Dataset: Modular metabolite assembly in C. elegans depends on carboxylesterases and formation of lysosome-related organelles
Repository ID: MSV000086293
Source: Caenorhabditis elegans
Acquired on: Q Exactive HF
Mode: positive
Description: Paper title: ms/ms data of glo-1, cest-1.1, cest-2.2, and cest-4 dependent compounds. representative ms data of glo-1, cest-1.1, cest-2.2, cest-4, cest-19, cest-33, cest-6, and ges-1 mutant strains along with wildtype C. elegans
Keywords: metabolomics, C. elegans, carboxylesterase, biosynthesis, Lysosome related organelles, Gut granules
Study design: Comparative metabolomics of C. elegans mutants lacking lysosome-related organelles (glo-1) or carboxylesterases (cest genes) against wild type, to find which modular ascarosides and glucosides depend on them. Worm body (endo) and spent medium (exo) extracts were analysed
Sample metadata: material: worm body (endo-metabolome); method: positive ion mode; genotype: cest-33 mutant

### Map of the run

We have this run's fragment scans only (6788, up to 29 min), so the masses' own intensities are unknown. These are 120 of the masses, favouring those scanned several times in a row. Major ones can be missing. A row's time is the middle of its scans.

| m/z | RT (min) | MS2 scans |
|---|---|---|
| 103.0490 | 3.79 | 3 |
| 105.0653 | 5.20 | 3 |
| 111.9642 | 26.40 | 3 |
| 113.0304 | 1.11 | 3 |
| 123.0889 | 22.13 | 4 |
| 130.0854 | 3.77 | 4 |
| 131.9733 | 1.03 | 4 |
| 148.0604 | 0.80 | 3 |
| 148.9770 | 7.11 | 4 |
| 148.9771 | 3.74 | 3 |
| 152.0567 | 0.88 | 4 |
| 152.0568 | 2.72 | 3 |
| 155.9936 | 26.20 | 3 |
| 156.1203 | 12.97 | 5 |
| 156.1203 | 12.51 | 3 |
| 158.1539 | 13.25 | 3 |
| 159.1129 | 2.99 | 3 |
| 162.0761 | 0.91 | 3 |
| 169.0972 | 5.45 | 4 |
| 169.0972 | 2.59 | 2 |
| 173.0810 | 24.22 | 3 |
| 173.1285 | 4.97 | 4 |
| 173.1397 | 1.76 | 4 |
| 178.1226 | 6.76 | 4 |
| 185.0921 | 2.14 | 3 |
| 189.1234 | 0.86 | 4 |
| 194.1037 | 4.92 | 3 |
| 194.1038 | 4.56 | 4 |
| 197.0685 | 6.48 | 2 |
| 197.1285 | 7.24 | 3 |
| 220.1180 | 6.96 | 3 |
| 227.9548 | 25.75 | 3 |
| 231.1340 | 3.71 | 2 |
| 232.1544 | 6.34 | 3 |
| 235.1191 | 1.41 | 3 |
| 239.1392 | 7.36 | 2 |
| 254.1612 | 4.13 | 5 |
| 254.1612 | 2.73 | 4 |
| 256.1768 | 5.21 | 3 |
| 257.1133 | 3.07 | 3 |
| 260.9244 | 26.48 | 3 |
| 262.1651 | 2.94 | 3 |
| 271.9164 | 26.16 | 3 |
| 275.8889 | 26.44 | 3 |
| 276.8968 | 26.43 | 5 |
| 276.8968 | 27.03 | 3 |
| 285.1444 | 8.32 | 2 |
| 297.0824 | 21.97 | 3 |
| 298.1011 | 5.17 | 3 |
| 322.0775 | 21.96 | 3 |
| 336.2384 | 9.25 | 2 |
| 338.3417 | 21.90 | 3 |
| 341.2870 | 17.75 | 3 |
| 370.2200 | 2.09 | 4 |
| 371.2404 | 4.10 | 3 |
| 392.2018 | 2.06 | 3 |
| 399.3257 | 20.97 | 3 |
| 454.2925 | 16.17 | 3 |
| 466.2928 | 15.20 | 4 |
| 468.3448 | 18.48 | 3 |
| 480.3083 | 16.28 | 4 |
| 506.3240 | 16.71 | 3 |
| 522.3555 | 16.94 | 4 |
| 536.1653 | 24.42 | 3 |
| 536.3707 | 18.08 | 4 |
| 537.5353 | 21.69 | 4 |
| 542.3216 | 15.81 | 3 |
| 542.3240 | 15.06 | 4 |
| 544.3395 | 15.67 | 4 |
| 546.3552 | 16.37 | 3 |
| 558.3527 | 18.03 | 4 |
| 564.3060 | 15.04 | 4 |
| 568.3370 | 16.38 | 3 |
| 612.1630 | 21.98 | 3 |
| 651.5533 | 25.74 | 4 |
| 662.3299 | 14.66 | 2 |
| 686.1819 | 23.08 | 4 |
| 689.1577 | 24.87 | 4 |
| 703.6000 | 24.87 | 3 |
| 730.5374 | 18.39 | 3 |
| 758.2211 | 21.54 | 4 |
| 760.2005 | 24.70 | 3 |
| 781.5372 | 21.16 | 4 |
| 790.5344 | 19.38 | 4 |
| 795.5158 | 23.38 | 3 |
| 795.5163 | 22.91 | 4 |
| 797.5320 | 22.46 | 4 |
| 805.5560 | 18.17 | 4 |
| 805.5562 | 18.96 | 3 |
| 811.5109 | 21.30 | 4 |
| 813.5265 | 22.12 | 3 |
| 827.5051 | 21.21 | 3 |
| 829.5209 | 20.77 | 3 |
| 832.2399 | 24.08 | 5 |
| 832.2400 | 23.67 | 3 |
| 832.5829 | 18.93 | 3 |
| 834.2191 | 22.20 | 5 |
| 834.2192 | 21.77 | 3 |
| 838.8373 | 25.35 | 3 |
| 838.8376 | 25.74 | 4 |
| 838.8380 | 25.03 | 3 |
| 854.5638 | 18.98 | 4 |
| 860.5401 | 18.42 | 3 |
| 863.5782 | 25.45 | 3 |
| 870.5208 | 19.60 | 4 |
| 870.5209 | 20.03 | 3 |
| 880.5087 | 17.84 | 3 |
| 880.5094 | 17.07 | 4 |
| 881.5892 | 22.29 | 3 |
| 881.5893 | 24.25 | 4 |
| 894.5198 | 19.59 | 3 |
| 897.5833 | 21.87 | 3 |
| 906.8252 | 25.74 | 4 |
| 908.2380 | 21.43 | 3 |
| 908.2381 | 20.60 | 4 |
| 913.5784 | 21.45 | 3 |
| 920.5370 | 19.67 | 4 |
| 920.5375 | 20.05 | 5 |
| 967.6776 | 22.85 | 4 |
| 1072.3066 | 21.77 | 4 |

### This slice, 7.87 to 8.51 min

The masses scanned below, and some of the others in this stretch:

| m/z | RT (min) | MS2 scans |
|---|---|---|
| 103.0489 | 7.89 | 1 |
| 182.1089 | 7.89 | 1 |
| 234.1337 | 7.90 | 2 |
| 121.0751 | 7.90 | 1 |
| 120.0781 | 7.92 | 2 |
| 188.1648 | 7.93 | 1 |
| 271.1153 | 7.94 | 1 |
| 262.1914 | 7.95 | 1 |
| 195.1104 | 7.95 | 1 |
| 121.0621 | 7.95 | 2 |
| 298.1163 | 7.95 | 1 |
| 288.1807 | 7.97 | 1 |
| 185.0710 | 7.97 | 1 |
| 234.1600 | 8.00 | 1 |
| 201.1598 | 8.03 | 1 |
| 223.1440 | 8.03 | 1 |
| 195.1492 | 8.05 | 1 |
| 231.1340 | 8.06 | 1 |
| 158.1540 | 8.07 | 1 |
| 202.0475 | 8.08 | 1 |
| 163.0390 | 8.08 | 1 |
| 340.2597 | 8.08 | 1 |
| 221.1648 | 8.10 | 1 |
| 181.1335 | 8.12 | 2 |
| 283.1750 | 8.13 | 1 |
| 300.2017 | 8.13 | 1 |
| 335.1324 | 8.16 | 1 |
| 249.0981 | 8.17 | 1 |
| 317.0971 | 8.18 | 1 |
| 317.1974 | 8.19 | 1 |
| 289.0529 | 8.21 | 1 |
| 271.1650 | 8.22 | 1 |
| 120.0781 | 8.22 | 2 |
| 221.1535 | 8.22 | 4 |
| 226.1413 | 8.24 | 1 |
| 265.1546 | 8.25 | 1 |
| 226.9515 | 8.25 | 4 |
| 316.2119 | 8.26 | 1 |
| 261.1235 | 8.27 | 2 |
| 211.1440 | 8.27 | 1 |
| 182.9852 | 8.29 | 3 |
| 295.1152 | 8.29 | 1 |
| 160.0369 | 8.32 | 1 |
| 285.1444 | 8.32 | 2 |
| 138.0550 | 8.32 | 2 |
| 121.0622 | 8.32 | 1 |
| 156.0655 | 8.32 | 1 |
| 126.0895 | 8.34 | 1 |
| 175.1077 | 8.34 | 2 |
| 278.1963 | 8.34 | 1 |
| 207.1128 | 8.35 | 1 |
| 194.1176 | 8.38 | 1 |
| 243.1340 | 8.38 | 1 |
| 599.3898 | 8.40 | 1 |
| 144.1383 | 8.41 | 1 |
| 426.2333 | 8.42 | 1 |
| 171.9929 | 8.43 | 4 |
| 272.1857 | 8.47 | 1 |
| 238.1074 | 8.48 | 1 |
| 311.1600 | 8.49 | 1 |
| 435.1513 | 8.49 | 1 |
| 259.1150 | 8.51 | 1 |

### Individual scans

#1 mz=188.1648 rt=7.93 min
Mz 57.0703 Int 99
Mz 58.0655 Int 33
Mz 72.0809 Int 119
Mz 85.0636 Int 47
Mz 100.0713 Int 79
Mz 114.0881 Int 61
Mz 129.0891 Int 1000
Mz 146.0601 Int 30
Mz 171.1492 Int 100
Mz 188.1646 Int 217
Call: Ion C10H22NO2+, likely [M]+ of C10H22NO2; structure open.
Assigned peaks: m/z 57.0703 C4H9+ | m/z 72.0809 C4H10N+ | m/z 85.0636 C5H9O+ | m/z 129.0891 C7H13O2+ | m/z 188.1646 C10H22NO2+ precursor
Chance of each structure for C10H22NO2 [M]+: trimethyl-[2-(3-methylbutanoyloxy)ethyl]azanium, CC(C)CC(=O)OCC[N+](C)(C)C 0.13 | other 0.87

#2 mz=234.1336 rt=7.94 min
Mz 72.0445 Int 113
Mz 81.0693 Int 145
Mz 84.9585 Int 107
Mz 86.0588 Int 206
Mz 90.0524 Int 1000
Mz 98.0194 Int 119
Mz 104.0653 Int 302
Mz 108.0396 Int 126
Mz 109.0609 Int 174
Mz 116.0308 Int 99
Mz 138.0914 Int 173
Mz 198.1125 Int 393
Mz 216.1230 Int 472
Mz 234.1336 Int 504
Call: Low-mass fragments fit 81.0693 C6H9+.

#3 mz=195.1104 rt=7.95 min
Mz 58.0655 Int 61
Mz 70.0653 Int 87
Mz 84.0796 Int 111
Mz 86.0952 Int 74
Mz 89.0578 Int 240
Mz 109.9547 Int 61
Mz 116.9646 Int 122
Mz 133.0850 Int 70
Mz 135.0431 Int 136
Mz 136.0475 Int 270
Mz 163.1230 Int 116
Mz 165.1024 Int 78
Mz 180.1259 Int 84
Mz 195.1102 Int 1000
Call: Low-mass fragments fit 133.0850 C6H13O3+. Commonly read as 133.0850 (polyethylene glycol unit), though other structures fit.

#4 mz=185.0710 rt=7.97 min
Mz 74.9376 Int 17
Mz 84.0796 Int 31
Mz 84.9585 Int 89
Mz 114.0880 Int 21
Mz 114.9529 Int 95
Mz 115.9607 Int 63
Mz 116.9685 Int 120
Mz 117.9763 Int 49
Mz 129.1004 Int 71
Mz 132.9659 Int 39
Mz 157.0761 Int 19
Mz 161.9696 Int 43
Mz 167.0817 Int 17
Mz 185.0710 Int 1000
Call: Best ion formula, uncertain: C11H9N2O+.

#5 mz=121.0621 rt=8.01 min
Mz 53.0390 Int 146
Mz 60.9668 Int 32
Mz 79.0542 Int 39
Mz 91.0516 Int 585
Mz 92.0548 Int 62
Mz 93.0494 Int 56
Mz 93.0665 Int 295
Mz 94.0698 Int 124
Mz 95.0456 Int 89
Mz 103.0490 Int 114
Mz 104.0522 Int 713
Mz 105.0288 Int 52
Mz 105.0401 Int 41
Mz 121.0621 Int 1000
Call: Mass differences fit CO to 93.0665, CH2O to 91.0516.

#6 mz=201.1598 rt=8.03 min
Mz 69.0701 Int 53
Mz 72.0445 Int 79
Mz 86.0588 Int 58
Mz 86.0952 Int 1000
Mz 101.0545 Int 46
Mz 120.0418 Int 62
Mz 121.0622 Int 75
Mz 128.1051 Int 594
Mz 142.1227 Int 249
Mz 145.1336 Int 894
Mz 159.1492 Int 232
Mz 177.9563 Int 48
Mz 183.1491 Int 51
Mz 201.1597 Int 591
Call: Ion C10H21N2O2+, likely [M+H]+ of C10H20N2O2; structure open. The call may need more than this one scan.
Assigned peaks: m/z 69.0701 C5H9+ | m/z 72.0445 C3H6NO+ | m/z 86.0588 C4H8NO+ | m/z 86.0952 C5H12N+ | m/z 128.1051 C7H14NO+ | m/z 201.1597 C10H21N2O2+ precursor
Chance of each structure for C10H20N2O2 [M+H]+: CCC(=O)NCCCCCNC(C)=O (in silico) 0.17 | other 0.83

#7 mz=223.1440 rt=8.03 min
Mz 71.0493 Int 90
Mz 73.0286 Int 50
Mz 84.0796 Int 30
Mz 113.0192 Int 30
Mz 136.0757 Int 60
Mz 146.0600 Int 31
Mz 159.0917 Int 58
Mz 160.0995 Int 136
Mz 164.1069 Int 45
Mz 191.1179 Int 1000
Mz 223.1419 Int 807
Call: Best ion formula, uncertain: C12H19N2O2+. Another ion of the same compound would help confirm this.

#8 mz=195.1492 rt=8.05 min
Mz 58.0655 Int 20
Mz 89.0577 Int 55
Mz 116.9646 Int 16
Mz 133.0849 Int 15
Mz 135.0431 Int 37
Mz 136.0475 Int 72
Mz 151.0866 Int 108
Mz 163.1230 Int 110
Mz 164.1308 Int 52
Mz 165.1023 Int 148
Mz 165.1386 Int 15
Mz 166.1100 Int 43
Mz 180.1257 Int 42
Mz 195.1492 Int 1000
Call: Best ion formula, uncertain: C11H19N2O+. This scan alone may not settle the call.

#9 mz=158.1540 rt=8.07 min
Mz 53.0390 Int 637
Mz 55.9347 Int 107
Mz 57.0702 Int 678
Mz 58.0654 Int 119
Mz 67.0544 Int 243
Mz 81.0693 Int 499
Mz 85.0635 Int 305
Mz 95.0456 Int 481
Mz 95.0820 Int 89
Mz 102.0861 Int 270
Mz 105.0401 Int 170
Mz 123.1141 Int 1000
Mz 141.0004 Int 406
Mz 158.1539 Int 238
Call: Composition C9H20NO+; not identified further.
Assigned peaks: m/z 53.0390 C4H5+ | m/z 57.0702 C4H9+ | m/z 58.0654 C3H8N+ | m/z 67.0544 C5H7+ | m/z 81.0693 C6H9+ | m/z 85.0635 C5H9O+ | m/z 158.1539 C9H20NO+ precursor
Chance of each structure for C9H19NO [M+H]+: 1-aminonon-3-en-2-ol, CCCCCC=CC(O)CN 0.10 | other 0.90

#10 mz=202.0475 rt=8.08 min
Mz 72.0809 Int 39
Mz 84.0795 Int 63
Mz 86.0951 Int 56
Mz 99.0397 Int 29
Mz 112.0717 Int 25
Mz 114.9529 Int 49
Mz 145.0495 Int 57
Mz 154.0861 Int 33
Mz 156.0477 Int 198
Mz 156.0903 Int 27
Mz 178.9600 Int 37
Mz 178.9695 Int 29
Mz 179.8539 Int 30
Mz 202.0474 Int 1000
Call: Low-mass fragments fit 145.0495 C7H5N4+.

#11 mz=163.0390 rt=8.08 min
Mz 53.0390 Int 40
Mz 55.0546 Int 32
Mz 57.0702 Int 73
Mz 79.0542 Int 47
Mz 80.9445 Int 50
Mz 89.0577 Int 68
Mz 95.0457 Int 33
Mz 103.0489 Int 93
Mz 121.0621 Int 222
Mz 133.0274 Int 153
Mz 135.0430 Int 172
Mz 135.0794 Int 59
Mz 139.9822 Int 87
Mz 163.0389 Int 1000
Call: Ion C9H7O3+, likely [M+H]+ of C9H6O3; structure open.

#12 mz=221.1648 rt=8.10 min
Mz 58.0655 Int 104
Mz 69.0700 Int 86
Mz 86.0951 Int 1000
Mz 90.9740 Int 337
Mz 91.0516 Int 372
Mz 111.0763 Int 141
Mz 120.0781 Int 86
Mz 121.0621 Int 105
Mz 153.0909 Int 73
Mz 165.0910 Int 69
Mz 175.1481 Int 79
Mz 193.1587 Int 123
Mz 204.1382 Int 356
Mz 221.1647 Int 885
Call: Best ion formula, uncertain: C13H21N2O+. The call may need more than this one scan.

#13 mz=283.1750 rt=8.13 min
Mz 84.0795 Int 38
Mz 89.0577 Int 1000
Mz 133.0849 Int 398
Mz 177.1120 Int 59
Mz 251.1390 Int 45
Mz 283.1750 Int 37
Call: C12H26O7, seen as [M+H]+. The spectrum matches Hexaethylene glycol, OCCOCCOCCOCCOCCOCCO (MSI level 2). (Organic oxygen compounds / Organooxygen compounds).
Assigned peaks: m/z 133.0849 C6H13O3+ | m/z 283.1750 C12H27O7+ precursor

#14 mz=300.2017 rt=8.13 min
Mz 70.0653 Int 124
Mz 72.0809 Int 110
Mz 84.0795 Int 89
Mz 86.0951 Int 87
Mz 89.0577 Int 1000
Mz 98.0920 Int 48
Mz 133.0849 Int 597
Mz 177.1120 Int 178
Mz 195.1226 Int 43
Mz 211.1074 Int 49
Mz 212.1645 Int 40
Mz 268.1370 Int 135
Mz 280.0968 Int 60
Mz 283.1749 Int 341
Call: Comes out with scan 13, and together they fit one molecule, C12H26O7, as [M+H]+ there and [M+NH4]+ here. That would make the ion C12H30NO7+.

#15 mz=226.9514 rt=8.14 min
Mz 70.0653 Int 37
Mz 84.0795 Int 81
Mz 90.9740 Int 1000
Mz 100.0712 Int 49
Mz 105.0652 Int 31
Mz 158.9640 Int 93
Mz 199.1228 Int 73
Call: Likely salt cluster ion.

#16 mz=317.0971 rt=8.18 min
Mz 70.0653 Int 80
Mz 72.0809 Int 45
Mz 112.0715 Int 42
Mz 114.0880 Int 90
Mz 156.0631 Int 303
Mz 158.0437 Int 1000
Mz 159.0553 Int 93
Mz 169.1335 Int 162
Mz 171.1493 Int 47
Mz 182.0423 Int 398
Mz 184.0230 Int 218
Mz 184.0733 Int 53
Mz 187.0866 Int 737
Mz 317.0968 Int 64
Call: Ion C11H14N6NaO4+, likely [M+Na]+ of C11H14N6O4; structure open. Another ion of the same compound would help confirm this.
Assigned peaks: m/z 70.0653 C4H8N+ | m/z 72.0809 C4H10N+ | m/z 156.0631 C5H8N4O2+• | m/z 158.0437 C6H8NO4+ | m/z 182.0423 C7H5N5Na+ | m/z 184.0230 C8H5N2NaO2+• | m/z 317.0968 C11H14N6NaO4+ precursor

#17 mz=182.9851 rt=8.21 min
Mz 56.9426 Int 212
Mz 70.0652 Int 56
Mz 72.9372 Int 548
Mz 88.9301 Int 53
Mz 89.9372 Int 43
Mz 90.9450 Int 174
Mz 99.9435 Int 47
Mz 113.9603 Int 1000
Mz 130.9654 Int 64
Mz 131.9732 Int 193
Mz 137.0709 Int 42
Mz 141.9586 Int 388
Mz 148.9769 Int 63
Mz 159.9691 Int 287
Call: Likely inorganic or metal-containing ion.

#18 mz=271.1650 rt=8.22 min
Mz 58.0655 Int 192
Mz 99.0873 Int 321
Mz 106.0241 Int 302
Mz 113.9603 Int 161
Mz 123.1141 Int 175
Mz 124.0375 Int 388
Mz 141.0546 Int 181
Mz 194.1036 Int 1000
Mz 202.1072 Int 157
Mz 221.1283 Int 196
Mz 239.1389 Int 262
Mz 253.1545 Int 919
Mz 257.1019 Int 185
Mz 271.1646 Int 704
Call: Not annotated.

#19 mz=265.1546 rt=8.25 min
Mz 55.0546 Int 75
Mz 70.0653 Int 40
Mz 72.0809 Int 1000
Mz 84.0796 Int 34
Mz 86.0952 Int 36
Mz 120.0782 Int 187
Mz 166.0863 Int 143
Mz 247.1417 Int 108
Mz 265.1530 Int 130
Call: Likely Valylphenylalanine, CC(C)C(N)C(=O)NC(Cc1ccccc1)C(=O)O or a close isomer (C14H20N2O3, [M+H]+). Likely class: Carboxylic acids and derivatives.
Assigned peaks: m/z 55.0546 C4H7+ | m/z 72.0809 C4H10N+ | m/z 247.1417 C14H19N2O2+ | m/z 265.1530 C14H21N2O3+ precursor
Chance of each structure for C14H20N2O3 [M+H]+: Valylphenylalanine, CC(C)C(N)C(=O)NC(Cc1ccccc1)C(=O)O 0.38 | other 0.62

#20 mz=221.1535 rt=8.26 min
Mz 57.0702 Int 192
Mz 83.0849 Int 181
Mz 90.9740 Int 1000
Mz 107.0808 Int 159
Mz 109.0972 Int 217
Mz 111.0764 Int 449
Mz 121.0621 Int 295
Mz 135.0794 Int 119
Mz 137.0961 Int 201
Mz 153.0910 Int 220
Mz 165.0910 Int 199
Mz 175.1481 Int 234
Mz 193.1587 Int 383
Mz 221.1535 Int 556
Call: Best ion formula, uncertain: C14H21O2+. This scan alone may not settle the call.

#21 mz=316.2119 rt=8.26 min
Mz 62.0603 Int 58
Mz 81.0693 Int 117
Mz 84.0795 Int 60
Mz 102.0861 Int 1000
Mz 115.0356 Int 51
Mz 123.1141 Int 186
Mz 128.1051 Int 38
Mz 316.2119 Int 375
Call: Composition C16H30NO5+; not identified further. This scan alone may not settle the call. Some main peaks are unassigned, so the spectrum may be mixed.

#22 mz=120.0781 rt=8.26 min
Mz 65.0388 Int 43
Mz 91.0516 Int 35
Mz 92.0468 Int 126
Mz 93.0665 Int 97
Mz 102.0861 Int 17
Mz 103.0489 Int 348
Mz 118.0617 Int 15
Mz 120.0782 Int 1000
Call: Mass differences fit HCN to 93.0665, C2H4 to 92.0468.

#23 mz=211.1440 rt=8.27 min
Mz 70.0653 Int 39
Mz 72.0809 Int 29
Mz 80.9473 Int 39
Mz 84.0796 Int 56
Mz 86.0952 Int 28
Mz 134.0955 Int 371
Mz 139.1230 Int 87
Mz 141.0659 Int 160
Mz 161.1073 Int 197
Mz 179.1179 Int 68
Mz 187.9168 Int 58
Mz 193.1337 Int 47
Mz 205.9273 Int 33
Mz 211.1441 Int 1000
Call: Composition C11H19N2O2+; not identified further.
Assigned peaks: m/z 70.0653 C4H8N+ | m/z 72.0809 C4H10N+ | m/z 84.0796 C5H10N+ | m/z 86.0952 C5H12N+ | m/z 134.0955 C9H12N+ | m/z 139.1230 C8H15N2+ | m/z 141.0659 C6H9N2O2+ | m/z 211.1441 C11H19N2O2+ precursor

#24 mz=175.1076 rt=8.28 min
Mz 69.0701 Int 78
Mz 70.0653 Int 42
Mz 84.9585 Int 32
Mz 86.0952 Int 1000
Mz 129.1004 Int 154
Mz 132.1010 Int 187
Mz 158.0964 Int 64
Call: Best ion formula, uncertain: C7H15N2O3+. The call may need more than this one scan.
Assigned peaks: m/z 69.0701 C5H9+ | m/z 70.0653 C4H8N+ | m/z 86.0952 C5H12N+ | m/z 129.1004 C6H13N2O+ | m/z 132.1010 C6H14NO2+
Chance of each structure for C7H14N2O3 [M+H]+: 2-(carbamoylamino)-3-methylpentanoic acid, CCC(C)C(NC(N)=O)C(=O)O 0.29 | CC(C)CC(NC(N)=O)C(=O)O 0.03 | other 0.68

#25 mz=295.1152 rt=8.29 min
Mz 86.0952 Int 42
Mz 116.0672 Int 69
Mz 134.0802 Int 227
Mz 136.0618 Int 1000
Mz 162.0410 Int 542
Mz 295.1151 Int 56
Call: Ion C11H15N6O4+, likely [M+H]+ of C11H14N6O4; structure open.
Assigned peaks: m/z 86.0952 C5H12N+ | m/z 134.0802 C5H12NO3+ | m/z 162.0410 C8H6N2O2+• | m/z 295.1151 C11H15N6O4+ precursor
Chance of each structure for C11H14N6O4 [M+H]+: COC(=O)C(NC(=O)Nc1ncnc2nc[nH]c12)C(C)O (in silico) 0.21 | other 0.79

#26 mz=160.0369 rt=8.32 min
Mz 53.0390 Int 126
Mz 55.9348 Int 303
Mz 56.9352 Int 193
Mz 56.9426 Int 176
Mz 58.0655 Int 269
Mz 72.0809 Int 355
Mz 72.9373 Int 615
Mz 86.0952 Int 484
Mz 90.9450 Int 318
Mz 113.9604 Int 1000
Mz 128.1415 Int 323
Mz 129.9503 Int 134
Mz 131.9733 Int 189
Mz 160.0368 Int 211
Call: Composition C7H7NNaO2+; not identified further. Another ion of the same compound would help confirm this. Some main peaks are unassigned, so the spectrum may be mixed.

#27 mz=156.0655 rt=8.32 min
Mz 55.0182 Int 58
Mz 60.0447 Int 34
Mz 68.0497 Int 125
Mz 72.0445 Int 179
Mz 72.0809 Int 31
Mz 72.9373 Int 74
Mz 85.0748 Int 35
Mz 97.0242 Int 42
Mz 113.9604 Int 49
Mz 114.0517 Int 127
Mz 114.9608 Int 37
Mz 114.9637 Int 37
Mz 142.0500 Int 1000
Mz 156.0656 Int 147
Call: Composition C7H10NO3+; not identified further. Another ion of the same compound would help confirm this.

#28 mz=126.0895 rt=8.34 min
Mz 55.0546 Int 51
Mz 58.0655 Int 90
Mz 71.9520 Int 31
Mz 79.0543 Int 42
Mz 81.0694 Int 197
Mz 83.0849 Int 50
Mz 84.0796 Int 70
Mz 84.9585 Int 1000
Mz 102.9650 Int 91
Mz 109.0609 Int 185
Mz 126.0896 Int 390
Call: Low-mass fragments fit 83.0849 C6H11+, 81.0694 C6H9+.

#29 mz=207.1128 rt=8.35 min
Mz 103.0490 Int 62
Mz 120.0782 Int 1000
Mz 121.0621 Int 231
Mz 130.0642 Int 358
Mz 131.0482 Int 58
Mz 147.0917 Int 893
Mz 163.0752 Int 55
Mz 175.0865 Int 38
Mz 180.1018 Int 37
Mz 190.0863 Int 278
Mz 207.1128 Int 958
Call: Composition C11H15N2O2+; not identified further. Another ion of the same compound would help confirm this.

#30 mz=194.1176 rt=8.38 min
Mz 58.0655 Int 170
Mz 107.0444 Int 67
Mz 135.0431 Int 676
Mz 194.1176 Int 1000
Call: Tentatively (4-carboxyphenyl)methyl-trimethylazanium, C[N+](C)(C)Cc1ccc(C(=O)O)cc1 (C11H16NO2, [M]+).
Assigned peaks: m/z 58.0655 C3H8N+ | m/z 135.0431 C8H7O2+ | m/z 194.1176 C11H16NO2+ precursor
Chance of each structure for C11H16NO2 [M]+: (4-carboxyphenyl)methyl-trimethylazanium, C[N+](C)(C)Cc1ccc(C(=O)O)cc1 0.58 | (3-carboxyphenyl)methyl-trimethylazanium, C[N+](C)(C)Cc1cccc(C(=O)O)c1 0.06 | other 0.36

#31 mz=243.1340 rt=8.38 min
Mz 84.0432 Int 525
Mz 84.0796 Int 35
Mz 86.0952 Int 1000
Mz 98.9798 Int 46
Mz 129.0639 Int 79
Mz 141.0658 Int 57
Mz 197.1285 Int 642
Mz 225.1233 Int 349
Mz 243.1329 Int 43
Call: Composition C11H19N2O4+; not identified further. Another ion of the same compound would help confirm this.
Assigned peaks: m/z 84.0432 C4H6NO+ | m/z 86.0952 C5H12N+ | m/z 141.0658 C6H9N2O2+ | m/z 243.1329 C11H19N2O4+ precursor

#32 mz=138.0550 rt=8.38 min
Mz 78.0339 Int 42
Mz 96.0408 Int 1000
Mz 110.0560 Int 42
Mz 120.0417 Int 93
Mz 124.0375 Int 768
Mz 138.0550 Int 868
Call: Composition C7H8NO2+; not identified further. This scan alone may not settle the call.

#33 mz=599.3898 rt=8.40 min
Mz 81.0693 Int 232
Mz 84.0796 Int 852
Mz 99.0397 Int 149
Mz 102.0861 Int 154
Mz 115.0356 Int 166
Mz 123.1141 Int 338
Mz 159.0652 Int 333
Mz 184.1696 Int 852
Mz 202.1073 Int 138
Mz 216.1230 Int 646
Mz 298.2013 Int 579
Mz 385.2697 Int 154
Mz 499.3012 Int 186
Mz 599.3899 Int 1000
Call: Low-mass fragments fit 159.0652 C8H7N4+, 81.0693 C6H9+.

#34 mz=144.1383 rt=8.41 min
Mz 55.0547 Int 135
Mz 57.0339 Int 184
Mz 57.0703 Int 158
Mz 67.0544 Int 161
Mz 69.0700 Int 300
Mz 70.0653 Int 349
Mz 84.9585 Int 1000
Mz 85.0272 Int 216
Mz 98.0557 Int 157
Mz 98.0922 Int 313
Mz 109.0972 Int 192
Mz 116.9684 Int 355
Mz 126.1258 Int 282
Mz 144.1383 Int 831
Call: Composition C8H18NO+; not identified further.

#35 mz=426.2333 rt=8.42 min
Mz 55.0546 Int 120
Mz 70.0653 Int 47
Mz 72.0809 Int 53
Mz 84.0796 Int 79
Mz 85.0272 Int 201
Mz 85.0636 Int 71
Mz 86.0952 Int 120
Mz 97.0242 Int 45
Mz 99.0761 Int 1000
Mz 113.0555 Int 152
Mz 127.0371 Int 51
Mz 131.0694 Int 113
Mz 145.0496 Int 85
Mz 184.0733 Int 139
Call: Ion C18H36NO10+, likely [M+NH4]+ of C18H32O10; structure open. Some main peaks are unassigned, so the spectrum may be mixed.

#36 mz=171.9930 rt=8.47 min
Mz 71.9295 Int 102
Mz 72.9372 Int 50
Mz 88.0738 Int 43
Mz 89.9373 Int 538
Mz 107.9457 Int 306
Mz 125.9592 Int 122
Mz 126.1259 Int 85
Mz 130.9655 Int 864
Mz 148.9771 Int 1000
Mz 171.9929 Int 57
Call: Likely inorganic or metal-containing ion.

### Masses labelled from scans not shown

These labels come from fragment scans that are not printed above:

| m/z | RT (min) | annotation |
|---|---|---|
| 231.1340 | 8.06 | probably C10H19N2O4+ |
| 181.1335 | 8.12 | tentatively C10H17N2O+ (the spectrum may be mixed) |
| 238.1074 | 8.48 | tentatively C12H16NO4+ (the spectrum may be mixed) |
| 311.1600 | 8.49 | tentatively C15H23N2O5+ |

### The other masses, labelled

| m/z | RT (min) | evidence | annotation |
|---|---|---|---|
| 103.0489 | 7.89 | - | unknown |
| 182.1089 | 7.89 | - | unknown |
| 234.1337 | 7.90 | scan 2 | unknown |
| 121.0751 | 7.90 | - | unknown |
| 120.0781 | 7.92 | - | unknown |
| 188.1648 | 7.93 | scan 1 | probably C10H22NO2 [M]+ |
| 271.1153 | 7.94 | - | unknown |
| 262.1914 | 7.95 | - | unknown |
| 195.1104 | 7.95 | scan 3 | unknown |
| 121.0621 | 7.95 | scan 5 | unknown |
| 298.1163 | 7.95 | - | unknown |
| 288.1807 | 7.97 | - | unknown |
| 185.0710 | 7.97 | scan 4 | tentatively C11H9N2O+ |
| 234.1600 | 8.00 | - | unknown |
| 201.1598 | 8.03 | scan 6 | probably C10H20N2O2 [M+H]+ |
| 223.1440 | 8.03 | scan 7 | tentatively C12H19N2O2+ |
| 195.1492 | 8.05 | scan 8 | tentatively C11H19N2O+ |
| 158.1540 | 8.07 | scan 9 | C9H20NO+ |
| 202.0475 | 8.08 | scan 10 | unknown |
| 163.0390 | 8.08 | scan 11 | probably C9H6O3 [M+H]+ |
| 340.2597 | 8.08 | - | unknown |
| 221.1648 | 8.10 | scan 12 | tentatively C13H21N2O+ |
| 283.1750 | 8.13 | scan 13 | putatively Hexaethylene glycol, C12H26O7 [M+H]+, usually a lab contaminant |
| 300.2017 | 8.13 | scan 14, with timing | probably [M+NH4]+ of the molecule that gives 283.1750 (putatively Hexaethylene glycol), usually a lab contaminant |
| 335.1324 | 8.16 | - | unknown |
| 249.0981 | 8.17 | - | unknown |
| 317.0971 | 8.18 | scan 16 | probably C11H14N6O4 [M+Na]+ |
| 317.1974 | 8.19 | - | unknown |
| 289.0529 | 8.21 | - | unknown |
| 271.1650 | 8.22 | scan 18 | unknown |
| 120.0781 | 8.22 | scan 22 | unknown |
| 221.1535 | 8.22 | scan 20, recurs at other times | tentatively C14H21O2+ (perhaps background, or a peak's tail) |
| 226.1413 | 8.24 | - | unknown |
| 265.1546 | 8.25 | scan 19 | likely Valylphenylalanine or an isomer, C14H20N2O3 [M+H]+ |
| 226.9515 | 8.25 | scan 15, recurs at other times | probably a salt cluster ion (perhaps background, or a peak's tail) |
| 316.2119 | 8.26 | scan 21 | probably C16H30NO5+ (the spectrum may be mixed) |
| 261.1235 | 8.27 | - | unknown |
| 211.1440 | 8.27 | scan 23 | C11H19N2O2+ |
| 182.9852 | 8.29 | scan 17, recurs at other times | probably an inorganic or metal-containing ion (perhaps background, or a peak's tail) |
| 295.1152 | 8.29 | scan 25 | probably C11H14N6O4 [M+H]+ |
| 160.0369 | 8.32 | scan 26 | probably C7H7NNaO2+ (the spectrum may be mixed) |
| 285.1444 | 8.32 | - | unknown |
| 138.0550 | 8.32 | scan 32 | probably C7H8NO2+ |
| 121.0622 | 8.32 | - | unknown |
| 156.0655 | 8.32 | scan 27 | probably C7H10NO3+ |
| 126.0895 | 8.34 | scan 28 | unknown |
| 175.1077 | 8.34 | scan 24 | tentatively C7H15N2O3+ |
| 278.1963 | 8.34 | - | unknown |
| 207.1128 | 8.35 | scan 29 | probably C11H15N2O2+ |
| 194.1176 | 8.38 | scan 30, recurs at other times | tentatively (4-carboxyphenyl)methyl-trimethylazanium, C11H16NO2 [M]+, usually a lab contaminant (perhaps background, or a peak's tail) |
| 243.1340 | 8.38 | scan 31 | probably C11H19N2O4+ |
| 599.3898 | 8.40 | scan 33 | unknown |
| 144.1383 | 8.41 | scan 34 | probably C8H18NO+ |
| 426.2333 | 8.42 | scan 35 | probably C18H32O10 [M+NH4]+ (the spectrum may be mixed) |
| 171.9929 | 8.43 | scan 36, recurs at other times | probably an inorganic or metal-containing ion (perhaps background, or a peak's tail) |
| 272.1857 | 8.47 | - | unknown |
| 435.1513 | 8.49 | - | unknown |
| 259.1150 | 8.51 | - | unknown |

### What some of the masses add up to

- At 8.13 min, 2 masses probably come from one molecule, putatively Hexaethylene glycol (C12H26O7), usually a lab contaminant: 283.1750 [M+H]+ and 300.2017 [M+NH4]+.